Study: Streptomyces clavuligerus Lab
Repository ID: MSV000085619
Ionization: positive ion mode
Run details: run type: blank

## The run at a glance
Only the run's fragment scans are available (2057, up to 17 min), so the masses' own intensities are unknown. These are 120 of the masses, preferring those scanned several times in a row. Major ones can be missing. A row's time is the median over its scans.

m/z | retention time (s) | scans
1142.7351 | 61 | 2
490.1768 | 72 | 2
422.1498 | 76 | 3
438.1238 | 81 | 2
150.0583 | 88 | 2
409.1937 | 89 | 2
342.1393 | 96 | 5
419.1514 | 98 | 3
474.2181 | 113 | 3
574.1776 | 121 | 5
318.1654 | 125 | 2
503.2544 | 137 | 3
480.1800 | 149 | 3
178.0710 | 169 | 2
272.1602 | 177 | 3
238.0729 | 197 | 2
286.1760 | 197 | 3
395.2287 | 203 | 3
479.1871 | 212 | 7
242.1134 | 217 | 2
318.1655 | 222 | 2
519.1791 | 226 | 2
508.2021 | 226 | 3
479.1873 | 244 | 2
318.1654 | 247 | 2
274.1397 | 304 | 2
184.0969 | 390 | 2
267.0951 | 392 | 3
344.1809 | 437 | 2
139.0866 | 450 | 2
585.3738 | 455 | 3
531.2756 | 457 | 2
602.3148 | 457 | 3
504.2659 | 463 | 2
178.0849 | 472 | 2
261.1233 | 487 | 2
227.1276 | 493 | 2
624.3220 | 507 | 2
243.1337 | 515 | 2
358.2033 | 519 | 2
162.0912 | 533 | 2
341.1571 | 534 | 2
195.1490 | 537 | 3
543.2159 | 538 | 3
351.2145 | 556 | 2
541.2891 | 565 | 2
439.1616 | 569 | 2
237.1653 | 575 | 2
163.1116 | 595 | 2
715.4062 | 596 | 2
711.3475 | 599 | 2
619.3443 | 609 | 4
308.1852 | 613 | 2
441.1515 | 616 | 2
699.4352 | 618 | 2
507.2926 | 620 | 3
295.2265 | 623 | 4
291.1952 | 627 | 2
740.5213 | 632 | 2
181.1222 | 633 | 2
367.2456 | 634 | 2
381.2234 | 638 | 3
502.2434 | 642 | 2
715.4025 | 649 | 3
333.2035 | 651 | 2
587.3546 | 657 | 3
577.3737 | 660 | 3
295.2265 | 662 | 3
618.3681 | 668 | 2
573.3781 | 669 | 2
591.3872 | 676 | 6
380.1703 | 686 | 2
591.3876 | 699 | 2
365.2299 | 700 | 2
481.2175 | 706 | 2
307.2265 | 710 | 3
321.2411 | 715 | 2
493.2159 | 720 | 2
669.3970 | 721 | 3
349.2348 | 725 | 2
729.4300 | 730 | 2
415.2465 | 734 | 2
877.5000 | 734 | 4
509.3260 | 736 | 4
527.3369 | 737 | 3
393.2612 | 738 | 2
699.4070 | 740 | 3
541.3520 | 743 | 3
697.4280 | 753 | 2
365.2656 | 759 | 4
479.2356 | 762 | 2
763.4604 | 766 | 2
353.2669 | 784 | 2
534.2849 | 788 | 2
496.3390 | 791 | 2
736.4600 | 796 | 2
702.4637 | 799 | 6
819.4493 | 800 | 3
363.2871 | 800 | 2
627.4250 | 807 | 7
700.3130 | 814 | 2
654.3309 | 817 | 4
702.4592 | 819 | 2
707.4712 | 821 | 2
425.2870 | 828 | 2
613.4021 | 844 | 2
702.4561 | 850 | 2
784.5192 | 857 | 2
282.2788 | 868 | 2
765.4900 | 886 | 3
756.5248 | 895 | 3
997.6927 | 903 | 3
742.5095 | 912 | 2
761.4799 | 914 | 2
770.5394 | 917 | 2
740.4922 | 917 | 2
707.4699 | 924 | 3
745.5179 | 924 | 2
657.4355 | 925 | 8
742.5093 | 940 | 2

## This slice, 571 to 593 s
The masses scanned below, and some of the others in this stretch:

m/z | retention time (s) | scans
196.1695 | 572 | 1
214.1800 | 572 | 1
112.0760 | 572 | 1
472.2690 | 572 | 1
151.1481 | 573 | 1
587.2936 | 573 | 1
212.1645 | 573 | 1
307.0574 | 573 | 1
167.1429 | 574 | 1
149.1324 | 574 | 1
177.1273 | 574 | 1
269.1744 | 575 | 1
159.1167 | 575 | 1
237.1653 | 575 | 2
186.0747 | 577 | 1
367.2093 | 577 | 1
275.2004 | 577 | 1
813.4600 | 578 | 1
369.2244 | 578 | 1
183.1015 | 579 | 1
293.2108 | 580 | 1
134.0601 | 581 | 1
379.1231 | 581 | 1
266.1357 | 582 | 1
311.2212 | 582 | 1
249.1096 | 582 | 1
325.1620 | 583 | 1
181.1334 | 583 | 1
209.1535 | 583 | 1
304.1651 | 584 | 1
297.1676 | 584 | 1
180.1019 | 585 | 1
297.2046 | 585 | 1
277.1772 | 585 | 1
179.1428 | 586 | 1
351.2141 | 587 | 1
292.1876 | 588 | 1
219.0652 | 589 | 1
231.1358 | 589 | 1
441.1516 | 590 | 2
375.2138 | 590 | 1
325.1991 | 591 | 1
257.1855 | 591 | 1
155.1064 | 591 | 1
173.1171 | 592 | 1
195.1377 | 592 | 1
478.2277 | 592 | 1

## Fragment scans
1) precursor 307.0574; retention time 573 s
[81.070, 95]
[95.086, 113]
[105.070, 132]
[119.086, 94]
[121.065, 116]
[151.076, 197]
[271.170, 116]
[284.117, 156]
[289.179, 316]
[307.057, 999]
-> By mass alone: 121.065 C8H9O+, 119.086 C9H11+, 105.070 C8H9+, 95.086 C7H11+, 81.070 C6H9+. No formula scored well. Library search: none.

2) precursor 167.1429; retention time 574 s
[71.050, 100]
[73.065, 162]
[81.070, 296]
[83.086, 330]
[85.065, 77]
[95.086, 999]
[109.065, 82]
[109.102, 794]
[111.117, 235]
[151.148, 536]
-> The ion is C11H19O+. Estimated probability 1.00.
Peak formulas, by exact mass:
71.050: C4H7O+
73.065: C4H9O+
81.070: C6H9+
83.086: C6H11+
85.065: C5H9O+
95.086: C7H11+
109.065: C7H9O+
109.102: C8H13+
111.117: C8H15+

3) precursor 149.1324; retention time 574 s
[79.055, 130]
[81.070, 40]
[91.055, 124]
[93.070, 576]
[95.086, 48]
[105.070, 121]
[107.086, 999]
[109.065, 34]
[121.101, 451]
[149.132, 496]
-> The ion is C11H17+. Estimated probability 1.00.
Peak formulas, by exact mass:
79.055: C6H7+
81.070: C6H9+
91.055: C7H7+
93.070: C7H9+
95.086: C7H11+
105.070: C8H9+
107.086: C8H11+
121.101: C9H13+
149.132: precursor

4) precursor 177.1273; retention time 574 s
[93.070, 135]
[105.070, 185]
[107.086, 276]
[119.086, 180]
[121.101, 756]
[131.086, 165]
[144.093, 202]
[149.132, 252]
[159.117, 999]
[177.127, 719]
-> The ion is C12H17O+. Estimated probability 1.00.
Peak formulas, by exact mass:
93.070: C7H9+
105.070: C8H9+
107.086: C8H11+
119.086: C9H11+
121.101: C9H13+
131.086: C10H11+
144.093: C11H12+•
149.132: C11H17+
159.117: C12H15+
177.127: precursor

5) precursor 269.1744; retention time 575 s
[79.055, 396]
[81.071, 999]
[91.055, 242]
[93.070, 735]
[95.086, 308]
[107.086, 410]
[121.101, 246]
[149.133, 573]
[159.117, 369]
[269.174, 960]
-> The ion is C15H25O4+. Estimated probability 1.00.
Peak formulas, by exact mass:
79.055: C6H7+
81.071: C6H9+
91.055: C7H7+
93.070: C7H9+
95.086: C7H11+
107.086: C8H11+
121.101: C9H13+
149.133: C11H17+
159.117: C12H15+
269.174: precursor

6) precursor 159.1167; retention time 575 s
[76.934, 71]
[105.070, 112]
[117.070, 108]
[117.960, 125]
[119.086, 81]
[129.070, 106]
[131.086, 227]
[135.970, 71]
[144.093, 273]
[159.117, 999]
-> The ion is C12H15+. Estimated probability 1.00.
Peak formulas, by exact mass:
105.070: C8H9+
117.070: C9H9+
119.086: C9H11+
129.070: C10H9+
131.086: C10H11+
144.093: C11H12+•
159.117: precursor

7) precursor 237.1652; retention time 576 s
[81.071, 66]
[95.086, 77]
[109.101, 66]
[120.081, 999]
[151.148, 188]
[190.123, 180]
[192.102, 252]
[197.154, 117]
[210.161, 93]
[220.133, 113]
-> By mass alone: 151.148 C11H19+, 81.071 C6H9+. No formula scored well. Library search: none.

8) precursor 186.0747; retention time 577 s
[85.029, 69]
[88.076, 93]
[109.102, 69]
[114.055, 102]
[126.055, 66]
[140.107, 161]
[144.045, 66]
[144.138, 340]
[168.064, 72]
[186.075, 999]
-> Mass differences fit H2O to 168.064. By mass alone: 126.055 C6H8NO2+, 114.055 C5H8NO2+, 88.076 C4H10NO+. No formula scored well. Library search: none.

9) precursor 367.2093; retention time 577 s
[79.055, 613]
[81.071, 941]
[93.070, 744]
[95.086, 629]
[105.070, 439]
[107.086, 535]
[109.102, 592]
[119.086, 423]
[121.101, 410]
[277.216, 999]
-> By mass alone: 121.101 C9H13+, 119.086 C9H11+, 109.102 C8H13+, 107.086 C8H11+, 105.070 C8H9+, 95.086 C7H11+, 93.070 C7H9+, 81.071 C6H9+, 79.055 C6H7+. No formula scored well. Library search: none.

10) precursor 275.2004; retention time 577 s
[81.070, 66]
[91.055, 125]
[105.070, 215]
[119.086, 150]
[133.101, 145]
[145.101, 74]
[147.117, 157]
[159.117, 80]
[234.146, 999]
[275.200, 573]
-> The ion is C18H27O2+.

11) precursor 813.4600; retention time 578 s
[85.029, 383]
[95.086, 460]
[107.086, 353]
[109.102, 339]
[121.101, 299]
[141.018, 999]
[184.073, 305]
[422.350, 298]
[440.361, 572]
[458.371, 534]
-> By mass alone: 121.101 C9H13+, 109.102 C8H13+, 107.086 C8H11+, 95.086 C7H11+, 85.029 C4H5O2+. No formula scored well. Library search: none.

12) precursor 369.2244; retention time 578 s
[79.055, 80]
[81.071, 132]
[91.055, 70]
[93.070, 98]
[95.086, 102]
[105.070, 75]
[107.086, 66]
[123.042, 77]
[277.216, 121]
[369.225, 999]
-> By mass alone: 107.086 C8H11+, 105.070 C8H9+, 95.086 C7H11+, 93.070 C7H9+, 91.055 C7H7+, 81.071 C6H9+, 79.055 C6H7+. No formula scored well. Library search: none.

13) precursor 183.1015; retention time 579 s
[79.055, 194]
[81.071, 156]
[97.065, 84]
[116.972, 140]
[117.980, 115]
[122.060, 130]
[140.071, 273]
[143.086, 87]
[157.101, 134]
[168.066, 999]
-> The ion is C10H15O3+. Some main peaks are unassigned, so the spectrum may be mixed.

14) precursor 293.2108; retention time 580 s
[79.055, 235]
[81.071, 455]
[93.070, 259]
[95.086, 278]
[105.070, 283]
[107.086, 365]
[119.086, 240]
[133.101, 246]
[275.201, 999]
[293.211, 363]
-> The ion is C18H29O3+. Estimated probability 1.00. Likely class: Fatty Acyls.
Peak formulas, by exact mass:
79.055: C6H7+
81.071: C6H9+
93.070: C7H9+
95.086: C7H11+
105.070: C8H9+
107.086: C8H11+
119.086: C9H11+
133.101: C10H13+
275.201: C18H27O2+
293.211: precursor

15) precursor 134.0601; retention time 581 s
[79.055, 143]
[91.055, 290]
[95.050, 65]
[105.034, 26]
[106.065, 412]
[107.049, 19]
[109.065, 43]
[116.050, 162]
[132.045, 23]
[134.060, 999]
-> The ion is C8H8NO+. Estimated probability 1.00.
Peak formulas, by exact mass:
79.055: C6H7+
91.055: C7H7+
95.050: C6H7O+
105.034: C7H5O+
106.065: C7H8N+
107.049: C7H7O+
116.050: C8H6N+
134.060: precursor
Chance of each structure:
Isoindolin-1-one, OC1=NCc2ccccc21 as [M+H]+, p=24%
2-Oxindole, O=C1Cc2ccccc2N1 as [M+H]+, p=7%
N-Methylanthranilic Acid, CNc1ccccc1C(=O)O as [M+H-H2O]+, p=5%
not listed, p=64%

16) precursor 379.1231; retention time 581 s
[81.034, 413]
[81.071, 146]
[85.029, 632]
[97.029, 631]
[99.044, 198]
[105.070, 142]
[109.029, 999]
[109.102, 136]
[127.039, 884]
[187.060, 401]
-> The ion is C15H23O11+. Estimated probability 1.00.
Peak formulas, by exact mass:
81.034: C5H5O+
81.071: C6H9+
85.029: C4H5O2+
97.029: C5H5O2+
99.044: C5H7O2+
105.070: C8H9+
109.029: C6H5O2+
109.102: C8H13+
127.039: C6H7O3+
187.060: C8H11O5+

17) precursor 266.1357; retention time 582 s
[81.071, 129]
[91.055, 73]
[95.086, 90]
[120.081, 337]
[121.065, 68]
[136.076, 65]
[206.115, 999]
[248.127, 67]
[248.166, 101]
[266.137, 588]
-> Mass differences fit C2H4O2 to 206.115. By mass alone: 95.086 C7H11+, 81.071 C6H9+. Ranked ion formulas (unconfirmed): C12H21NNaO4+ 0.10. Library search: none.

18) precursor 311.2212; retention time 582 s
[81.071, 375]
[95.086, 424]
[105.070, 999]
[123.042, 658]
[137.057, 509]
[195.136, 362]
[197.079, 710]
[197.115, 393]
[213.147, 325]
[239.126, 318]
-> By mass alone: 105.070 C8H9+, 95.086 C7H11+, 81.071 C6H9+. No formula scored well. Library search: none.

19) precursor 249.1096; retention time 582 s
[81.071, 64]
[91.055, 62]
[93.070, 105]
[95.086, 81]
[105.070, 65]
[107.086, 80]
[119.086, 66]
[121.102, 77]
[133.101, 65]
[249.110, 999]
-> Likely formula C12H18O4 ([M+Na]+, ion C12H18NaO4+). Estimated probability 0.90.
Peak formulas, by exact mass:
81.071: C6H9+
91.055: C7H7+
93.070: C7H9+
95.086: C7H11+
105.070: C8H9+
107.086: C8H11+
119.086: C9H11+
121.102: C9H13+
133.101: C10H13+
249.110: precursor

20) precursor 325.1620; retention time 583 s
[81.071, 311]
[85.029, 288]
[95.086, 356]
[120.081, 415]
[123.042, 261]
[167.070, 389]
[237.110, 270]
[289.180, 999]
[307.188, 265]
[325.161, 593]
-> By mass alone: 120.081 C8H10N+, 95.086 C7H11+, 85.029 C4H5O2+, 81.071 C6H9+. No formula scored well. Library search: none.

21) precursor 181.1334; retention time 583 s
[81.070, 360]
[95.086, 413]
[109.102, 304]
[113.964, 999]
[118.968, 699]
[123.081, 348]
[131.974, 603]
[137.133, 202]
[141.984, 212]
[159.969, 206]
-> Tentative composition C10H17N2O+. Another ion of the same compound would help confirm this. Some main peaks are unassigned, so the spectrum may be mixed.

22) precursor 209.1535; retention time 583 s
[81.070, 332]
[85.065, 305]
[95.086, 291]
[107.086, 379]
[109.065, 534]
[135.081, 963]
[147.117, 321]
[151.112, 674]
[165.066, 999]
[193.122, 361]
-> By mass alone: 151.112 C10H15O+, 147.117 C11H15+, 135.081 C9H11O+, 109.065 C7H9O+, 107.086 C8H11+, 95.086 C7H11+, 85.065 C5H9O+, 81.070 C6H9+. No formula scored well. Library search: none.

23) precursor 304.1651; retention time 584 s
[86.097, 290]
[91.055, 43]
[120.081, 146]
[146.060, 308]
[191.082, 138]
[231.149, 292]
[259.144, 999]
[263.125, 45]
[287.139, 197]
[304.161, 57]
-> Likely formula C16H21N3O3 ([M+H]+, ion C16H22N3O3+). Estimated probability 0.96.
Peak formulas, by exact mass:
86.097: C5H12N+
91.055: C7H7+
120.081: C8H10N+
146.060: C9H8NO+
191.082: C10H11N2O2+
231.149: C14H19N2O+
259.144: C15H19N2O2+
287.139: C16H19N2O3+

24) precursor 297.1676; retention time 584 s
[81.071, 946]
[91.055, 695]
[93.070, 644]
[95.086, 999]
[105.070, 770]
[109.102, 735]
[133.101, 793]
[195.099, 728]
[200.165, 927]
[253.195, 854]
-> By mass alone: 133.101 C10H13+, 109.102 C8H13+, 105.070 C8H9+, 95.086 C7H11+, 93.070 C7H9+, 91.055 C7H7+, 81.071 C6H9+. No formula scored well. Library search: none.

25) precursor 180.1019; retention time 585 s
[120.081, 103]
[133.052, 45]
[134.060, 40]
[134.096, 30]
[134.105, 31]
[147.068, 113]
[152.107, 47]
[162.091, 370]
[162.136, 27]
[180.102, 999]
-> Likely formula C10H13NO2 ([M+H]+, ion C10H14NO2+). Estimated probability 0.84.
Peak formulas, by exact mass:
120.081: C8H10N+
133.052: C8H7NO+•
134.060: C8H8NO+
134.096: C9H12N+
147.068: C9H9NO+•
152.107: C9H14NO+
162.091: C10H12NO+
180.102: precursor

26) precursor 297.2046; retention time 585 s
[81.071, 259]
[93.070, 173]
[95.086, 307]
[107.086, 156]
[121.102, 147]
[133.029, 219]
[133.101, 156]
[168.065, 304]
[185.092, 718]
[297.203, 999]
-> By mass alone: 133.101 C10H13+, 121.102 C9H13+, 107.086 C8H11+, 95.086 C7H11+, 93.070 C7H9+, 81.071 C6H9+. No formula scored well. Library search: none.

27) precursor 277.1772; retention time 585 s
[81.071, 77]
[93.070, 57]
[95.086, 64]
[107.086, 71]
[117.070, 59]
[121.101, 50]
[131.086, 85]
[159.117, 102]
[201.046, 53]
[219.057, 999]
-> Tentative composition C15H26NaO3+. Some main peaks are unassigned, so the spectrum may be mixed.

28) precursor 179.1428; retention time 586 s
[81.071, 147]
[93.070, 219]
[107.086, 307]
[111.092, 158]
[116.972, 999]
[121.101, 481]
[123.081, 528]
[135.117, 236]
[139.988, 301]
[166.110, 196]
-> The ion is C12H19O+. Estimated probability 1.00.
Peak formulas, by exact mass:
81.071: C6H9+
93.070: C7H9+
107.086: C8H11+
121.101: C9H13+
123.081: C8H11O+
135.117: C10H15+

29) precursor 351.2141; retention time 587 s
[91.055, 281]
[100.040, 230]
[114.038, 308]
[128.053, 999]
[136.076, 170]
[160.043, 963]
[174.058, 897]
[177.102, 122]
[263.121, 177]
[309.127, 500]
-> Tentative composition C18H32NaO5+. The call may need more than this one scan. Some main peaks are unassigned, so the spectrum may be mixed.

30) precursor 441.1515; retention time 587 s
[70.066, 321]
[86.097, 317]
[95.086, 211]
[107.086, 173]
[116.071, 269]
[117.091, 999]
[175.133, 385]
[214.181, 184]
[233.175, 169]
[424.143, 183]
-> By mass alone: 117.091 C6H13O2+, 116.071 C5H10NO2+, 107.086 C8H11+, 95.086 C7H11+, 86.097 C5H12N+. No formula scored well. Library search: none.

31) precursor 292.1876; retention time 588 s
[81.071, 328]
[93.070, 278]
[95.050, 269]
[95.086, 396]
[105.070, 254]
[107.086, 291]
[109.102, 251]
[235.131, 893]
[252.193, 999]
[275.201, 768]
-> By mass alone: 109.102 C8H13+, 107.086 C8H11+, 95.086 C7H11+, 95.050 C6H7O+, 93.070 C7H9+, 81.071 C6H9+. No formula scored well. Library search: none.

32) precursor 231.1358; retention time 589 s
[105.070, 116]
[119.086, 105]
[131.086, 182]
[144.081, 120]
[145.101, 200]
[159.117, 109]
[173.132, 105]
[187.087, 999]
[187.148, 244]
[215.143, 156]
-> The ion is C13H20NaO2+. Another ion of the same compound would help confirm this. Some main peaks are unassigned, so the spectrum may be mixed.

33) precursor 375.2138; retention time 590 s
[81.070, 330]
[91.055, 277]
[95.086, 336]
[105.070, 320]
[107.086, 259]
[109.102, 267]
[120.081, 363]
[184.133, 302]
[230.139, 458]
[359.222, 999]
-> By mass alone: 120.081 C8H10N+, 109.102 C8H13+, 107.086 C8H11+, 105.070 C8H9+, 95.086 C7H11+, 91.055 C7H7+, 81.070 C6H9+. No formula scored well. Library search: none.

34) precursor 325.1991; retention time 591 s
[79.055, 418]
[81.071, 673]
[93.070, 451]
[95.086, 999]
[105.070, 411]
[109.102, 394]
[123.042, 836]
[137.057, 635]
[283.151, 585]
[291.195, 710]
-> By mass alone: 109.102 C8H13+, 105.070 C8H9+, 95.086 C7H11+, 93.070 C7H9+, 81.071 C6H9+, 79.055 C6H7+. No formula scored well. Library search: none.

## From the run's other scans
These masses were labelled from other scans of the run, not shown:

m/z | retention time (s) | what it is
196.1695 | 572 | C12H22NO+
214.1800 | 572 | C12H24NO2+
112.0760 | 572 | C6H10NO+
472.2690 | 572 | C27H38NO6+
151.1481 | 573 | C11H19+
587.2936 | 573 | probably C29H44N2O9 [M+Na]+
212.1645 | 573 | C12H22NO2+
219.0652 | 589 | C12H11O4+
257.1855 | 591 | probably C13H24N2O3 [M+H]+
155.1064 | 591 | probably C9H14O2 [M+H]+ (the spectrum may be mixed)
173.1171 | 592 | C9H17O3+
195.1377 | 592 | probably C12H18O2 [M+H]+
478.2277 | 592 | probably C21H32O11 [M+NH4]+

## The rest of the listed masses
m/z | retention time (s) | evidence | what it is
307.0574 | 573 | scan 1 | unknown
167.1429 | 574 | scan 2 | C11H19O+
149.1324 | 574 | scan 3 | C11H17+
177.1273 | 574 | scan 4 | C12H17O+
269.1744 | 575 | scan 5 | C15H25O4+
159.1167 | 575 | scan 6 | C12H15+
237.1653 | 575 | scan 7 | unknown
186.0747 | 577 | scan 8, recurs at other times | unknown (perhaps background, or a peak's tail)
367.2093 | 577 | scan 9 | unknown
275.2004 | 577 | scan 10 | probably C18H27O2+
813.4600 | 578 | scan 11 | unknown
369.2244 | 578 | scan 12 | unknown
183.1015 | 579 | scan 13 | probably C10H15O3+ (the spectrum may be mixed)
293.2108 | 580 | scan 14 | C18H29O3+
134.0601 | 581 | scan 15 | C8H8NO+
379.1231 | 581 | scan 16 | C15H23O11+
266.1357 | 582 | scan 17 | unknown
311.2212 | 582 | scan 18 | unknown
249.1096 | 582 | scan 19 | probably C12H18O4 [M+Na]+
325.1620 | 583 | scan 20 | unknown
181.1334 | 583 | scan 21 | tentatively C10H17N2O+ (the spectrum may be mixed)
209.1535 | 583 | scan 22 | unknown
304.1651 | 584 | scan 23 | probably C16H21N3O3 [M+H]+
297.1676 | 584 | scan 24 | unknown
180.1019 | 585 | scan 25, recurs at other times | probably C10H13NO2 [M+H]+ (perhaps background, or a peak's tail)
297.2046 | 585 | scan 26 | unknown
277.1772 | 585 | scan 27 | tentatively C15H26NaO3+ (the spectrum may be mixed)
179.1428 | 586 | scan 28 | C12H19O+
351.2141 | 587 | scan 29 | tentatively C18H32NaO5+ (the spectrum may be mixed)
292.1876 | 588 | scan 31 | unknown
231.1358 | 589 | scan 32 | probably C13H20NaO2+ (the spectrum may be mixed)
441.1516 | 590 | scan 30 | unknown
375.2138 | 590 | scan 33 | unknown
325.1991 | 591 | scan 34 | unknown